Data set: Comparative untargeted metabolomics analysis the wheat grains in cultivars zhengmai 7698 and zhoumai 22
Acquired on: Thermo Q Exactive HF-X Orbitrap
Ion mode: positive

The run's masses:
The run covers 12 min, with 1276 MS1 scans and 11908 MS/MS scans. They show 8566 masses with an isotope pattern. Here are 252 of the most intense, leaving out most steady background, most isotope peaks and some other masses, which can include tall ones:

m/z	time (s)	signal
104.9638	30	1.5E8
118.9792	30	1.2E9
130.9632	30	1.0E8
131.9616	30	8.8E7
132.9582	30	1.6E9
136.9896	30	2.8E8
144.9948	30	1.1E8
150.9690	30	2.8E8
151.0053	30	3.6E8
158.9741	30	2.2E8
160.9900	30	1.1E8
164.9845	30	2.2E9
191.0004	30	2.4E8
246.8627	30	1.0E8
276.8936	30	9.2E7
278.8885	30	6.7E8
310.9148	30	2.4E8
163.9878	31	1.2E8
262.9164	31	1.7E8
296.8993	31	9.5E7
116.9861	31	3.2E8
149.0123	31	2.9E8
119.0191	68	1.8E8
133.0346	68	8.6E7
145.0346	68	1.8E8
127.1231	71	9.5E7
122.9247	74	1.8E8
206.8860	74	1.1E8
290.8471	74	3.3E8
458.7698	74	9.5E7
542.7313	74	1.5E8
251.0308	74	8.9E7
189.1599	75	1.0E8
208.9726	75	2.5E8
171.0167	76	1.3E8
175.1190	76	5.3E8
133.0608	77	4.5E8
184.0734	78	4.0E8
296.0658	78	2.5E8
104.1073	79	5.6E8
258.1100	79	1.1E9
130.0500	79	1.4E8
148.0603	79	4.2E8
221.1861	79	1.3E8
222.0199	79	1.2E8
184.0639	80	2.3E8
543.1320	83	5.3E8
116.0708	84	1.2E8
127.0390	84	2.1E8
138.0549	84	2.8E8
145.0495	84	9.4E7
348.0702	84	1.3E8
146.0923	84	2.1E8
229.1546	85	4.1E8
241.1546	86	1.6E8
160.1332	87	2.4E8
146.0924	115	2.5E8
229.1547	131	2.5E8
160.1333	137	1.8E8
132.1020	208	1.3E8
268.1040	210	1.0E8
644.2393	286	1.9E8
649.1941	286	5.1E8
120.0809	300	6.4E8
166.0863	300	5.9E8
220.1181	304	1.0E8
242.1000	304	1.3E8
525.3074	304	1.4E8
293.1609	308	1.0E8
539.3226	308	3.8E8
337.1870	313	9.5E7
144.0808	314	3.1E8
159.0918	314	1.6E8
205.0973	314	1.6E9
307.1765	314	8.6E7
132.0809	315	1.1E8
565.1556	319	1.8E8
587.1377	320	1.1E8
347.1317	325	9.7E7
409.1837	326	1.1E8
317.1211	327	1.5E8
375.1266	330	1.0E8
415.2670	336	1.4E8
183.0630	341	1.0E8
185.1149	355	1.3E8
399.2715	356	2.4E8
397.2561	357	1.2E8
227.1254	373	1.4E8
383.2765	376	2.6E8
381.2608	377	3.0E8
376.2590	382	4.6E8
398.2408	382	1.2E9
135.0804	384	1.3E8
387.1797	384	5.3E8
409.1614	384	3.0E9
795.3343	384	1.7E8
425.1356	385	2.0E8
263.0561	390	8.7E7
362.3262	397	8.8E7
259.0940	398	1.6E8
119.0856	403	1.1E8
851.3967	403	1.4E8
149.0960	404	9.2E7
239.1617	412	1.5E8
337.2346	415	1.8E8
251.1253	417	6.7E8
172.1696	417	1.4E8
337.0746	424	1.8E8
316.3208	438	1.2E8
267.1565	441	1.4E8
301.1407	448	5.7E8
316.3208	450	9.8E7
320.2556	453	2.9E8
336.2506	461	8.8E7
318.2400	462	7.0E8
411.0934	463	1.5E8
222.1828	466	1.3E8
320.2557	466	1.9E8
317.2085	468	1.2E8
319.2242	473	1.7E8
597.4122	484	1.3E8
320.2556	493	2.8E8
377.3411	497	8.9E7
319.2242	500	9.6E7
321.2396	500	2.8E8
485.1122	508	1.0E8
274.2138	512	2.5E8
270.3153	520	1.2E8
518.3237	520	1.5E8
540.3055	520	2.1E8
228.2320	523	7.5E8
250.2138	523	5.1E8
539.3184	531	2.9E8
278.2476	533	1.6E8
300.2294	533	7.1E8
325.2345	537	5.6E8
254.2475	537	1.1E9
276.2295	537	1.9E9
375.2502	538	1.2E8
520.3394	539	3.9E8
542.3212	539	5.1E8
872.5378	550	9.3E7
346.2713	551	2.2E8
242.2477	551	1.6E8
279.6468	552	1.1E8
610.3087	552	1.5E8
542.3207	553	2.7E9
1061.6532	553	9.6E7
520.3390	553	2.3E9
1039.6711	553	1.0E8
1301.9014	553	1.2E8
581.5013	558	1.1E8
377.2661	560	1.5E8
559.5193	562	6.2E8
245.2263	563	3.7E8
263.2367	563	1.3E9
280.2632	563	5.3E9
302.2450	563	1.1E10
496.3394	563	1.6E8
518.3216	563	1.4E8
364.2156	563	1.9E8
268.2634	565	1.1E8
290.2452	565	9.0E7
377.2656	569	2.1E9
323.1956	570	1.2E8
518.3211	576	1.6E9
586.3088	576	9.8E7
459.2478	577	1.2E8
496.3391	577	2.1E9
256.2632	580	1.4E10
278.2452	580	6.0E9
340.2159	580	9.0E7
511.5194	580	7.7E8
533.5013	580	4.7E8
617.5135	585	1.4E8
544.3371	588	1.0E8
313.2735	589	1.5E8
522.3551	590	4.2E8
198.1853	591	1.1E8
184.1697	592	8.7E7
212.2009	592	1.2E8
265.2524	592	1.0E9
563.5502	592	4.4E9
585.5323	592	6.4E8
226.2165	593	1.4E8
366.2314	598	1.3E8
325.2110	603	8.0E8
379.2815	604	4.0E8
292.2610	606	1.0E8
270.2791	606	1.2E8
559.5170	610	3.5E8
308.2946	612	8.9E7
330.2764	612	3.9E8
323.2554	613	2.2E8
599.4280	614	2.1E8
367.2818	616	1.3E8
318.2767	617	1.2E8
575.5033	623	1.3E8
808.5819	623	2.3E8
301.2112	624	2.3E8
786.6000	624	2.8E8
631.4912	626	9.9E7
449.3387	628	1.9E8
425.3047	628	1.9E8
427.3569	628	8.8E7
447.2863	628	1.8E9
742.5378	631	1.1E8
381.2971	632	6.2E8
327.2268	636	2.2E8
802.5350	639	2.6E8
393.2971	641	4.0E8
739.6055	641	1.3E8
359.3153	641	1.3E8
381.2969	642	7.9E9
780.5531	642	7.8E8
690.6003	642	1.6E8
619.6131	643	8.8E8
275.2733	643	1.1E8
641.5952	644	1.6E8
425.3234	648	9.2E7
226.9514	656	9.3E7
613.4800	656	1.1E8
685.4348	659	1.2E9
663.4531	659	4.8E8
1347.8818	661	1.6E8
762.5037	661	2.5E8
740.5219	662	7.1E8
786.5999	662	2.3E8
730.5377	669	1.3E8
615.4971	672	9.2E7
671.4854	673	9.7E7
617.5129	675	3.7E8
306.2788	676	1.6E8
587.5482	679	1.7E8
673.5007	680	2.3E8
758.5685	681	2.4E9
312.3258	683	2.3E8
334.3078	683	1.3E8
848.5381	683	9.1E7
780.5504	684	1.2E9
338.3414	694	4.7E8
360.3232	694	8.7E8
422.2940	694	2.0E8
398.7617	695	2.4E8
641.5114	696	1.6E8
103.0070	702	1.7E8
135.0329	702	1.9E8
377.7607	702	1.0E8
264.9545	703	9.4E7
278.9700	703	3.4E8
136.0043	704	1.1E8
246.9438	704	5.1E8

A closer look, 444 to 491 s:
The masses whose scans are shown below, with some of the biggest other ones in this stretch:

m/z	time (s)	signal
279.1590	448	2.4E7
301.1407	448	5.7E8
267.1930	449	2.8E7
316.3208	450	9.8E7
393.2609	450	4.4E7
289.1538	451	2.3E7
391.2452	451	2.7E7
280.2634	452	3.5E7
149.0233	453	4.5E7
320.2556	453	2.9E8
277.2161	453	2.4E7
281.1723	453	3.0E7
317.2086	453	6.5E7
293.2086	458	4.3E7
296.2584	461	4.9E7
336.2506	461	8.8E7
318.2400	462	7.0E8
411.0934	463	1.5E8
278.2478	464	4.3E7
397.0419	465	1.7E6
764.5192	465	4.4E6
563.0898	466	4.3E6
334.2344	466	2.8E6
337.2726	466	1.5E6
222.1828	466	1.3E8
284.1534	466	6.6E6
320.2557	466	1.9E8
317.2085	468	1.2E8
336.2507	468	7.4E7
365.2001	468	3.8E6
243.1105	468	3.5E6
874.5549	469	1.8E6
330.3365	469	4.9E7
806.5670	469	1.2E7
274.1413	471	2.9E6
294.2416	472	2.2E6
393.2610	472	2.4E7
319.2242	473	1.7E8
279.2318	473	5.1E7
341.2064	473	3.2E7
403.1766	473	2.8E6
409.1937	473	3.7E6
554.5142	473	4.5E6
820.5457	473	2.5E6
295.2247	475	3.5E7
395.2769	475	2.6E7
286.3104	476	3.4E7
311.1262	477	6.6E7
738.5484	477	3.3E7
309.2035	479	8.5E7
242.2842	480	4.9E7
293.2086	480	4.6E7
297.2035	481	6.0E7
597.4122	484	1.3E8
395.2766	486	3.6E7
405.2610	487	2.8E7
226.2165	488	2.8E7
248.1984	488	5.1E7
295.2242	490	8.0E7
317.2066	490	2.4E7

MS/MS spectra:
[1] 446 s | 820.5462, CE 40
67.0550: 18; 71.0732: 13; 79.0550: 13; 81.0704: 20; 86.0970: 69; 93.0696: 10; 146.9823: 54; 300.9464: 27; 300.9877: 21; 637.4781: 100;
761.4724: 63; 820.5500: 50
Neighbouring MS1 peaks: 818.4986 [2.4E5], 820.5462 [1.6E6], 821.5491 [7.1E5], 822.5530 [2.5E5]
Best ion formula, uncertain: C44H80NNaO9P+.
Annotated peaks: 820.5500 = C44H80NNaO9P+ (precursor); 761.4724 = C41H71NaO9P+ (loss of C3H9N); 637.4781 = C41H66O3P+; 146.9823 = C2H5NaO4P+; 93.0696 = C7H9+; 86.0970 = C5H12N+; 81.0704 = C6H9+; 79.0550 = C6H7+; 67.0550 = C5H7+

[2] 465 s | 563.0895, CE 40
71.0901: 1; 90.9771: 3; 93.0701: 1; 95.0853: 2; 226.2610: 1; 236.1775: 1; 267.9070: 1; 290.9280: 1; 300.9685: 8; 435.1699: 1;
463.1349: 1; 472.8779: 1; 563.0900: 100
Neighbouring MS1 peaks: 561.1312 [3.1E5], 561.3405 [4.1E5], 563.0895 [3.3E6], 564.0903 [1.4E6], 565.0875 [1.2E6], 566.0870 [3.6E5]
Reads as inorganic or metal-containing ion. This scan alone may not settle the call.

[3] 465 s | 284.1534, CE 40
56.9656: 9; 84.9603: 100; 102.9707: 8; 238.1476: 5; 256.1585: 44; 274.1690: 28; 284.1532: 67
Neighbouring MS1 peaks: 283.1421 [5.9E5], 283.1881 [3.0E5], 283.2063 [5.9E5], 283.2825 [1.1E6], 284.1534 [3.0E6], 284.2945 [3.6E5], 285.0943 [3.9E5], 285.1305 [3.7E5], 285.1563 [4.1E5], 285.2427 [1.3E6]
Probably not a sample metabolite as such: calcium adduct ion, CaC13H26NO3+.

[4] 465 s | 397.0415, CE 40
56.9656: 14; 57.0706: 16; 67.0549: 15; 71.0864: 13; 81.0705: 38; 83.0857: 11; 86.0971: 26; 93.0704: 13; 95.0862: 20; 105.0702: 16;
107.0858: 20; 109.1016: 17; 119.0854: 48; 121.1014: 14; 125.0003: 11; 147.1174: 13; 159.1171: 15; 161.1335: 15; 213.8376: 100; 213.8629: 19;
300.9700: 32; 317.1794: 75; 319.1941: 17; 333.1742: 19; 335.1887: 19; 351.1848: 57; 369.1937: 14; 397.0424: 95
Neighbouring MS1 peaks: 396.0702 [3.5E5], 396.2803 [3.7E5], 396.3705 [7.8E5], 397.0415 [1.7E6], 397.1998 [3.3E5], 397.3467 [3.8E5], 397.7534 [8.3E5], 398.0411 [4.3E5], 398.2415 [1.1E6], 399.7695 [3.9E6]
By mass alone: 161.1335 C12H17+, 159.1171 C12H15+, 147.1174 C11H15+, 121.1014 C9H13+, 119.0854 C9H11+, 109.1016 C8H13+, 107.0858 C8H11+, 105.0702 C8H9+, 95.0862 C7H11+, 93.0704 C7H9+, 86.0971 C5H12N+, 83.0857 C6H11+, 81.0705 C6H9+, 71.0864 C5H11+, 67.0549 C5H7+, 57.0706 C4H9+. The spectrum may be mixed.

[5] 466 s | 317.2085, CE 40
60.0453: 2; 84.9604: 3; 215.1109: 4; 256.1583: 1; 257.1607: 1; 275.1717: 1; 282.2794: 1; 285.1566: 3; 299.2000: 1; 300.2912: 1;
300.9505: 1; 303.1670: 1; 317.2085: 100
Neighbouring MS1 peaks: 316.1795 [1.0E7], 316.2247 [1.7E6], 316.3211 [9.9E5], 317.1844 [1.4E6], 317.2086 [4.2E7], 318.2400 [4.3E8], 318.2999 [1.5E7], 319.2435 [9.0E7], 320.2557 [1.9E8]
The ion is C18H30NaO3+. Another ion of the same compound would help confirm this.

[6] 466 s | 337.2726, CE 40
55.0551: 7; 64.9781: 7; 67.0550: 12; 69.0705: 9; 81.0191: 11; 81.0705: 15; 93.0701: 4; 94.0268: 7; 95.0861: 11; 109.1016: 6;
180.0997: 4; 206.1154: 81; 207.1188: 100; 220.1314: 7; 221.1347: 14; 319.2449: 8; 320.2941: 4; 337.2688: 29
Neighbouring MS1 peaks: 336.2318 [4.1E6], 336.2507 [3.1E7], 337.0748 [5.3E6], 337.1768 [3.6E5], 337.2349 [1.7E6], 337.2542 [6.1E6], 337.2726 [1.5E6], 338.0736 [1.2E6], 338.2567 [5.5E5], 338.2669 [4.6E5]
Best ion formula, uncertain: C21H37O3+. Possibly formed in the source. The spectrum may be mixed.

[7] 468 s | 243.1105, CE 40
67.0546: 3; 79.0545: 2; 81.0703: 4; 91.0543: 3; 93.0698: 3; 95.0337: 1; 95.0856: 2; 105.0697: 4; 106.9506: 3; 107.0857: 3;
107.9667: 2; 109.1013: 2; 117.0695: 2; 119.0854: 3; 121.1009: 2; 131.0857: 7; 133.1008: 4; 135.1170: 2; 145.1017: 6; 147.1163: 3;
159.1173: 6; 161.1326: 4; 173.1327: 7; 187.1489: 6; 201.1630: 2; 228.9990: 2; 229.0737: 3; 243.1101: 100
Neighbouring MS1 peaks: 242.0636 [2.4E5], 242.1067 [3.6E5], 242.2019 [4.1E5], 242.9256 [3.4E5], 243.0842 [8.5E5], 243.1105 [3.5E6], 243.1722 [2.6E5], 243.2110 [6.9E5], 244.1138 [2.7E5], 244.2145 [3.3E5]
[M+Na]+ of C12H16N2O2; best candidate, uncertain: O=c1cccc2n1CC1CC2CN(CO)C1. Another ion of the same compound would help confirm this.
Annotated peaks: 243.1101 = C12H16N2NaO2+ (precursor); 159.1173 = C12H15+ (loss of HN2NaO2); 147.1163 = C11H15+ (loss of CHN2NaO2); 145.1017 = C11H13+ (loss of CH3N2NaO2); 135.1170 = C10H15+ (loss of C2HN2NaO2); 133.1008 = C10H13+ (loss of C2H3N2NaO2); 131.0857 = C10H11+ (loss of C2H5N2NaO2); 121.1009 = C9H13+ (loss of C3H3N2NaO2); 119.0854 = C9H11+ (loss of C3H5N2NaO2); 117.0695 = C9H9+ (loss of C3H7N2NaO2); 109.1013 = C8H13+ (loss of C4H3N2NaO2); 107.0857 = C8H11+ (loss of C4H5N2NaO2); 105.0697 = C8H9+ (loss of C4H7N2NaO2); 95.0856 = C7H11+ (loss of C5H5N2NaO2); 93.0698 = C7H9+ (loss of C5H7N2NaO2); 91.0543 = C7H7+ (loss of C5H9N2NaO2); 81.0703 = C6H9+ (loss of C6H7N2NaO2); 79.0545 = C6H7+ (loss of C6H9N2NaO2); 67.0546 = C5H7+ (loss of C7H9N2NaO2)

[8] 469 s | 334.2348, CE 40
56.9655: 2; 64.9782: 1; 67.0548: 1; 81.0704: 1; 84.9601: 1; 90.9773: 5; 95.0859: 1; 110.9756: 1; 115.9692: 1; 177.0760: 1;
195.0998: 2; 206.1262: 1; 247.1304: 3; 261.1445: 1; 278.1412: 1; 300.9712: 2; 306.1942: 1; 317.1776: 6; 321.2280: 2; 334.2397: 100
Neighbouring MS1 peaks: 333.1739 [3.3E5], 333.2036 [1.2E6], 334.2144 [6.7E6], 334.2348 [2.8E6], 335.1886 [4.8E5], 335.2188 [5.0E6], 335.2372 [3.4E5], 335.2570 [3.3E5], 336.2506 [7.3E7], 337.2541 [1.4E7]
By mass alone: 95.0859 C7H11+, 81.0704 C6H9+, 67.0548 C5H7+. The spectrum may be mixed.

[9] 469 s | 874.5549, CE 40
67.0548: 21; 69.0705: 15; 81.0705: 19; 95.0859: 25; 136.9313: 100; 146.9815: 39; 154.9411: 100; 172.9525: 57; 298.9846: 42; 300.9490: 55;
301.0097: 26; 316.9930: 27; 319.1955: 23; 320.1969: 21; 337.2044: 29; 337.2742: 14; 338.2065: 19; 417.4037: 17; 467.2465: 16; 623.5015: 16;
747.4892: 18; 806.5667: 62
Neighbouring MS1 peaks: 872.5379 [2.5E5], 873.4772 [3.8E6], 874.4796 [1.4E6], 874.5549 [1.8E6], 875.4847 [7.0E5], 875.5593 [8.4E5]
By mass alone: 95.0859 C7H11+, 81.0705 C6H9+, 69.0705 C5H9+, 67.0548 C5H7+.

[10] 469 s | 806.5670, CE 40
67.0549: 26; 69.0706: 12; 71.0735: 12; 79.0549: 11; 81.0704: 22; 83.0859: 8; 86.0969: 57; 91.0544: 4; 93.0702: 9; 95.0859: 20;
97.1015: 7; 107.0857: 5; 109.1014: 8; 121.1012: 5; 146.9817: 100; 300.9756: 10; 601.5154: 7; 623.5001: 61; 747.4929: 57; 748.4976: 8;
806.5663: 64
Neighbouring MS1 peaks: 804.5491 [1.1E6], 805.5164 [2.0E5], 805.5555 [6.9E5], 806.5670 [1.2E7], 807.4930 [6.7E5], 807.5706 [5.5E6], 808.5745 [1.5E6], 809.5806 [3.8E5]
Best ion formula, uncertain: C44H82NNaO8P+. Likely class: Glycerophospholipids.
Annotated peaks: 806.5663 = C44H82NNaO8P+ (precursor); 747.4929 = C41H73NaO8P+ (loss of C3H9N); 601.5154 = C37H70NaO4+; 146.9817 = C2H5NaO4P+; 121.1012 = C9H13+; 109.1014 = C8H13+; 107.0857 = C8H11+; 97.1015 = C7H13+; 95.0859 = C7H11+; 93.0702 = C7H9+; 91.0544 = C7H7+; 86.0969 = C5H12N+; 83.0859 = C6H11+; 81.0704 = C6H9+; 79.0549 = C6H7+; 69.0706 = C5H9+; 67.0549 = C5H7+

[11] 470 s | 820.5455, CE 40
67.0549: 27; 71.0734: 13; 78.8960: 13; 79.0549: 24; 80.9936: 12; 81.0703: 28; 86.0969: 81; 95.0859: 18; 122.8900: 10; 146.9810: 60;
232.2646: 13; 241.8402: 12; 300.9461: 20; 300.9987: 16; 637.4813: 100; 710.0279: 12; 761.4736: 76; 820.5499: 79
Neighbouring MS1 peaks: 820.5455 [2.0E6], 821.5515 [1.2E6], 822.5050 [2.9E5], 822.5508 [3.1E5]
Best ion formula, uncertain: C44H80NNaO9P+.
Annotated peaks: 820.5499 = C44H80NNaO9P+ (precursor); 761.4736 = C41H71NaO9P+ (loss of C3H9N); 146.9810 = C3HNO6+•; 95.0859 = C7H11+; 86.0969 = C5H12N+; 81.0703 = C6H9+; 79.0549 = C6H7+; 67.0549 = C5H7+

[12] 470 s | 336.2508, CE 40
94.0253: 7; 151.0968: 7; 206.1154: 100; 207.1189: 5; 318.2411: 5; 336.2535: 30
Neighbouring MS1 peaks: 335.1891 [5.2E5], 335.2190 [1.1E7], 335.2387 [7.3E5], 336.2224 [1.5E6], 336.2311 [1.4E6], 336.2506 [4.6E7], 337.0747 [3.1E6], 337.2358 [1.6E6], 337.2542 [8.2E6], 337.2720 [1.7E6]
Best ion formula, uncertain: C18H35NNaO3+. Another ion of the same compound would help confirm this.
Annotated peaks: 336.2535 = C18H35NNaO3+ (precursor); 318.2411 = C18H33NNaO2+ (loss of H2O); 206.1154 = C10H17NNaO2+ (loss of C8H18O)

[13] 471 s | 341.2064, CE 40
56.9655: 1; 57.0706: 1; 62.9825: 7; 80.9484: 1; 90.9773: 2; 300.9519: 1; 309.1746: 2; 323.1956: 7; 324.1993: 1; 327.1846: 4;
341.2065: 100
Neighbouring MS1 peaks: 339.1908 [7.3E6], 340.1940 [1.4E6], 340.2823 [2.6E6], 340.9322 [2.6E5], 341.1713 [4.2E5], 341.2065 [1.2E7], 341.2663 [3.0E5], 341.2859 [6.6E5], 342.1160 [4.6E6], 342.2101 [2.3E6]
Losses from the precursor: H2O to 323.1956. By mass alone: 57.0706 C4H9+.

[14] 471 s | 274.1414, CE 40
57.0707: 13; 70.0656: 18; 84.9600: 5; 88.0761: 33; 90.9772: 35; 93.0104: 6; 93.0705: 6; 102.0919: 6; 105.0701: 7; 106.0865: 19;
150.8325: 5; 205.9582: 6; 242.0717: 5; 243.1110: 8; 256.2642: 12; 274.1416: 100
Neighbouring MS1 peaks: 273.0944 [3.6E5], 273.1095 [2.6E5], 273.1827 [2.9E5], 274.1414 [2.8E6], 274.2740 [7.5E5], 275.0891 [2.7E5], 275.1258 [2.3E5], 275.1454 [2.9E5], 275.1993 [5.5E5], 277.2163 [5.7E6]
By mass alone: 106.0865 C4H12NO2+, 105.0701 C8H9+, 102.0919 C5H12NO+, 93.0705 C7H9+, 88.0761 C4H10NO+, 70.0656 C4H8N+, 57.0707 C4H9+.

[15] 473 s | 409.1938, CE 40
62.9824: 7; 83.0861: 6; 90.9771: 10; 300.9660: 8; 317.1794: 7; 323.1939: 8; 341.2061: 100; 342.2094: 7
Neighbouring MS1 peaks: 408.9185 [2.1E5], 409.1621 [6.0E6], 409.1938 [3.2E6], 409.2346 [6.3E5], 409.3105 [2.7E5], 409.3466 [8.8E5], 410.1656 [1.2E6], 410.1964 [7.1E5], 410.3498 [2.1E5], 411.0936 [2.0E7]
By mass alone: 83.0861 C6H11+. Formula candidates: C24H29N2O2S+, score 0.21. The spectrum may be mixed.

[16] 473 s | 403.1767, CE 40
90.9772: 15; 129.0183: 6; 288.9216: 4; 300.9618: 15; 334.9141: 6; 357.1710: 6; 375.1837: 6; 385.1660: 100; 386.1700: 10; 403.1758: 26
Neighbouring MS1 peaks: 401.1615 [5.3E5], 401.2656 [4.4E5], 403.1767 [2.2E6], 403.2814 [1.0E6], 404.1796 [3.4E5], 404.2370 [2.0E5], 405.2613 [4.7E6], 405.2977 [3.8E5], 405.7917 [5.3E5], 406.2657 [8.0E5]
Losses from the precursor: H2O to 385.1660. Formula candidates: C22H27O7+, score 0.62; C23H23N4O3+, score 0.22. If right, neutral C22H26O7, [M+H]+. If C22H27O7+: fragment formulas: 385.1660 C22H25O6+, 357.1710 C21H25O5+, 129.0183 C5H5O4+.

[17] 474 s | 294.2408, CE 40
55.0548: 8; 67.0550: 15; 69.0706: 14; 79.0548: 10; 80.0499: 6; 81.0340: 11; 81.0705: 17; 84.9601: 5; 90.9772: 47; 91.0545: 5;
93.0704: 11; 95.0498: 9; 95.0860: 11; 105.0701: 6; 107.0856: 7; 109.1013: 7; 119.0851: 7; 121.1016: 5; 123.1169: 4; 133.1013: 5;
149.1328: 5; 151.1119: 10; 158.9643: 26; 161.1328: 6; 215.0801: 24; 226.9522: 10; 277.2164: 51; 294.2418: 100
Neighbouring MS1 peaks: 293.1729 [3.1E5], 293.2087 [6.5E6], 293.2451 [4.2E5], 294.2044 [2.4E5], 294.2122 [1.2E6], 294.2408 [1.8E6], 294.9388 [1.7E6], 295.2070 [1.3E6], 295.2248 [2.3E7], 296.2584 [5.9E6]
By mass alone: 119.0851 C9H11+, 93.0704 C7H9+, 91.0545 C7H7+, 81.0705 C6H9+, 81.0340 C5H5O+, 80.0499 C5H6N+, 79.0548 C6H7+, 69.0706 C5H9+, 67.0550 C5H7+, 55.0548 C4H7+. The spectrum may be mixed.

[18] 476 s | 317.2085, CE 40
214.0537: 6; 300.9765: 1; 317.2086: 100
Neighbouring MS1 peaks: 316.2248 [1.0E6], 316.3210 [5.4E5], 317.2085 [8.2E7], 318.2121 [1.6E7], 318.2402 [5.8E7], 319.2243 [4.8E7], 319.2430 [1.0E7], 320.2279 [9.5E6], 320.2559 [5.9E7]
The ion is C18H30NaO3+. Another ion of the same compound would help confirm this.

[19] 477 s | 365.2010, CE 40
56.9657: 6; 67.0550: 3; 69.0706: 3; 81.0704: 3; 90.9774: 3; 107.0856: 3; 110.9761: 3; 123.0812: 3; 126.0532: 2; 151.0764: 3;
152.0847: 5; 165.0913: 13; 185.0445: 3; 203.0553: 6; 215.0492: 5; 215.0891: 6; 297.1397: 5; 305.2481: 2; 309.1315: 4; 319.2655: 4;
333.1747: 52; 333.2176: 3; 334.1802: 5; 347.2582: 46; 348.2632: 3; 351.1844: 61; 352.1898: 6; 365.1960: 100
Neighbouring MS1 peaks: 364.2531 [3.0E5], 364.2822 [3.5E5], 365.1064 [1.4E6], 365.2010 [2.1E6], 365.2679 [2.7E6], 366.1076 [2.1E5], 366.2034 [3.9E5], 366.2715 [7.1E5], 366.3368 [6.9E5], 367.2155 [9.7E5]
Losses from the precursor: CH4O to 333.1747. By mass alone: 81.0704 C6H9+. The spectrum may be mixed.

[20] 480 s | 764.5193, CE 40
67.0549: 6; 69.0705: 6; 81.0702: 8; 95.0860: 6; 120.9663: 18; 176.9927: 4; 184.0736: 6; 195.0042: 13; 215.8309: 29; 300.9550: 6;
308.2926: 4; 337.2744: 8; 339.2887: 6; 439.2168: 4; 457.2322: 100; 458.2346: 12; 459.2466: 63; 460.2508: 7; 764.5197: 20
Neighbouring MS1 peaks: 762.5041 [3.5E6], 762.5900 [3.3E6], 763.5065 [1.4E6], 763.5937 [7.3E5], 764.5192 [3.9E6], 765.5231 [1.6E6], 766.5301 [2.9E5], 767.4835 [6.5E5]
By mass alone: 95.0860 C7H11+, 81.0702 C6H9+, 69.0705 C5H9+, 67.0549 C5H7+.

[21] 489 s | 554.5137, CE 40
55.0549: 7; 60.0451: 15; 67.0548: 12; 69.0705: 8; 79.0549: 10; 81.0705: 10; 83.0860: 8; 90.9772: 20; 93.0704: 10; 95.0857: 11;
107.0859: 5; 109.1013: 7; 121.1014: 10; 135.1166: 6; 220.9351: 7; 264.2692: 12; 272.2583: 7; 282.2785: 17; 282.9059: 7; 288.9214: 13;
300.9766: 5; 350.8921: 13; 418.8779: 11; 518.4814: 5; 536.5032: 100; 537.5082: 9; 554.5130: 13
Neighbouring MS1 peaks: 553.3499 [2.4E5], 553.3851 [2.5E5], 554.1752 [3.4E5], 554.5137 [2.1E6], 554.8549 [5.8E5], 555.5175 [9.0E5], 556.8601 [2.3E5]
Probably Cer 34:1;O3, C34H67NO4, as [M+H]+.
Annotated peaks: 554.5130 = C34H68NO4+ (precursor); 536.5032 = C34H66NO3+ (loss of H2O); 272.2583 = C16H34NO2+; 264.2692 = C18H34N+; 135.1166 = C10H15+; 121.1014 = C9H13+; 109.1013 = C8H13+; 107.0859 = C8H11+; 95.0857 = C7H11+; 93.0704 = C7H9+; 83.0860 = C6H11+; 81.0705 = C6H9+; 79.0549 = C6H7+; 69.0705 = C5H9+; 67.0548 = C5H7+; 60.0451 = C2H6NO+; 55.0549 = C4H7+

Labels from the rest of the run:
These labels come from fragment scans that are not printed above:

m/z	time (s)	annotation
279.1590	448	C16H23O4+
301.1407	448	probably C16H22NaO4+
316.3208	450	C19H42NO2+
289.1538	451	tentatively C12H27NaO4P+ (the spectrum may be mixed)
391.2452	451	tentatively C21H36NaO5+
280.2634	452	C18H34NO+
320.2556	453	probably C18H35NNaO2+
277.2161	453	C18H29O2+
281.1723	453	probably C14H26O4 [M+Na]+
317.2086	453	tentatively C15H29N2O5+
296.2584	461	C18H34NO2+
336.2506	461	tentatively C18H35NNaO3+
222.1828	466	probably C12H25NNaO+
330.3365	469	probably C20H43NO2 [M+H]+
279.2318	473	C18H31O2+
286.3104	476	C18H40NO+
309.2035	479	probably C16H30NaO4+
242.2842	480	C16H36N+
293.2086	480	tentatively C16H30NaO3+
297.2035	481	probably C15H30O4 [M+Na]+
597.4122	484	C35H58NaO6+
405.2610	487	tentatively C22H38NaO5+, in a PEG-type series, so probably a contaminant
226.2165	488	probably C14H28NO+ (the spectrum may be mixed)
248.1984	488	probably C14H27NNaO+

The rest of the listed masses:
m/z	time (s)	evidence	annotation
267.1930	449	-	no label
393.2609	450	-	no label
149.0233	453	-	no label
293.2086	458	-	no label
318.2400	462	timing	probably [M+Na]+ of the molecule that gives 296.2584 (C18H33NO2)
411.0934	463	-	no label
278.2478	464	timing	probably [M+H-H2O]+ of the molecule that gives 296.2584 (C18H33NO2)
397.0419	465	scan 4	no label
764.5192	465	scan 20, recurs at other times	no label (perhaps background, or a peak's tail)
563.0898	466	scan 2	probably an inorganic or metal-containing ion
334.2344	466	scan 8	no label
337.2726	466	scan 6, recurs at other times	tentatively C21H37O3+ (the spectrum may be mixed) (perhaps background, or a peak's tail)
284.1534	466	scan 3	probably a calcium adduct ion
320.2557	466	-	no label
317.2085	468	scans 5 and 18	probably C18H30NaO3+, in a PEG-type series, so probably a contaminant
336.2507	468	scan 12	tentatively C18H35NNaO3+
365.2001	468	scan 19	no label
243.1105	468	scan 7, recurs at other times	tentatively O=c1cccc2n1CC1CC2CN(CO)C1, C12H16N2O2 [M+Na]+ (perhaps background, or a peak's tail)
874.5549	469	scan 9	no label
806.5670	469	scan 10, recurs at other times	tentatively C44H82NNaO8P+ (perhaps background, or a peak's tail)
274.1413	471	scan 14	no label
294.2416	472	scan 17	no label
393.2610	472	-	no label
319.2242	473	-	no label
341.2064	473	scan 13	no label
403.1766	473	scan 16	no label
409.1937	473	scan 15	no label
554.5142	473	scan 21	likely Cer 34:1;O3, C34H67NO4 [M+H]+
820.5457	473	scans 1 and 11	tentatively C44H80NNaO9P+
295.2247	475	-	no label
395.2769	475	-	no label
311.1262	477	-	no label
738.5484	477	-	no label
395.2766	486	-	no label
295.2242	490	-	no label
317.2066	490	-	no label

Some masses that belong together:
- At 461 s, 3 masses probably come from one molecule, C18H33NO2: 296.2584 [M+H]+, 318.2400 [M+Na]+ and 278.2478 [M+H-H2O]+.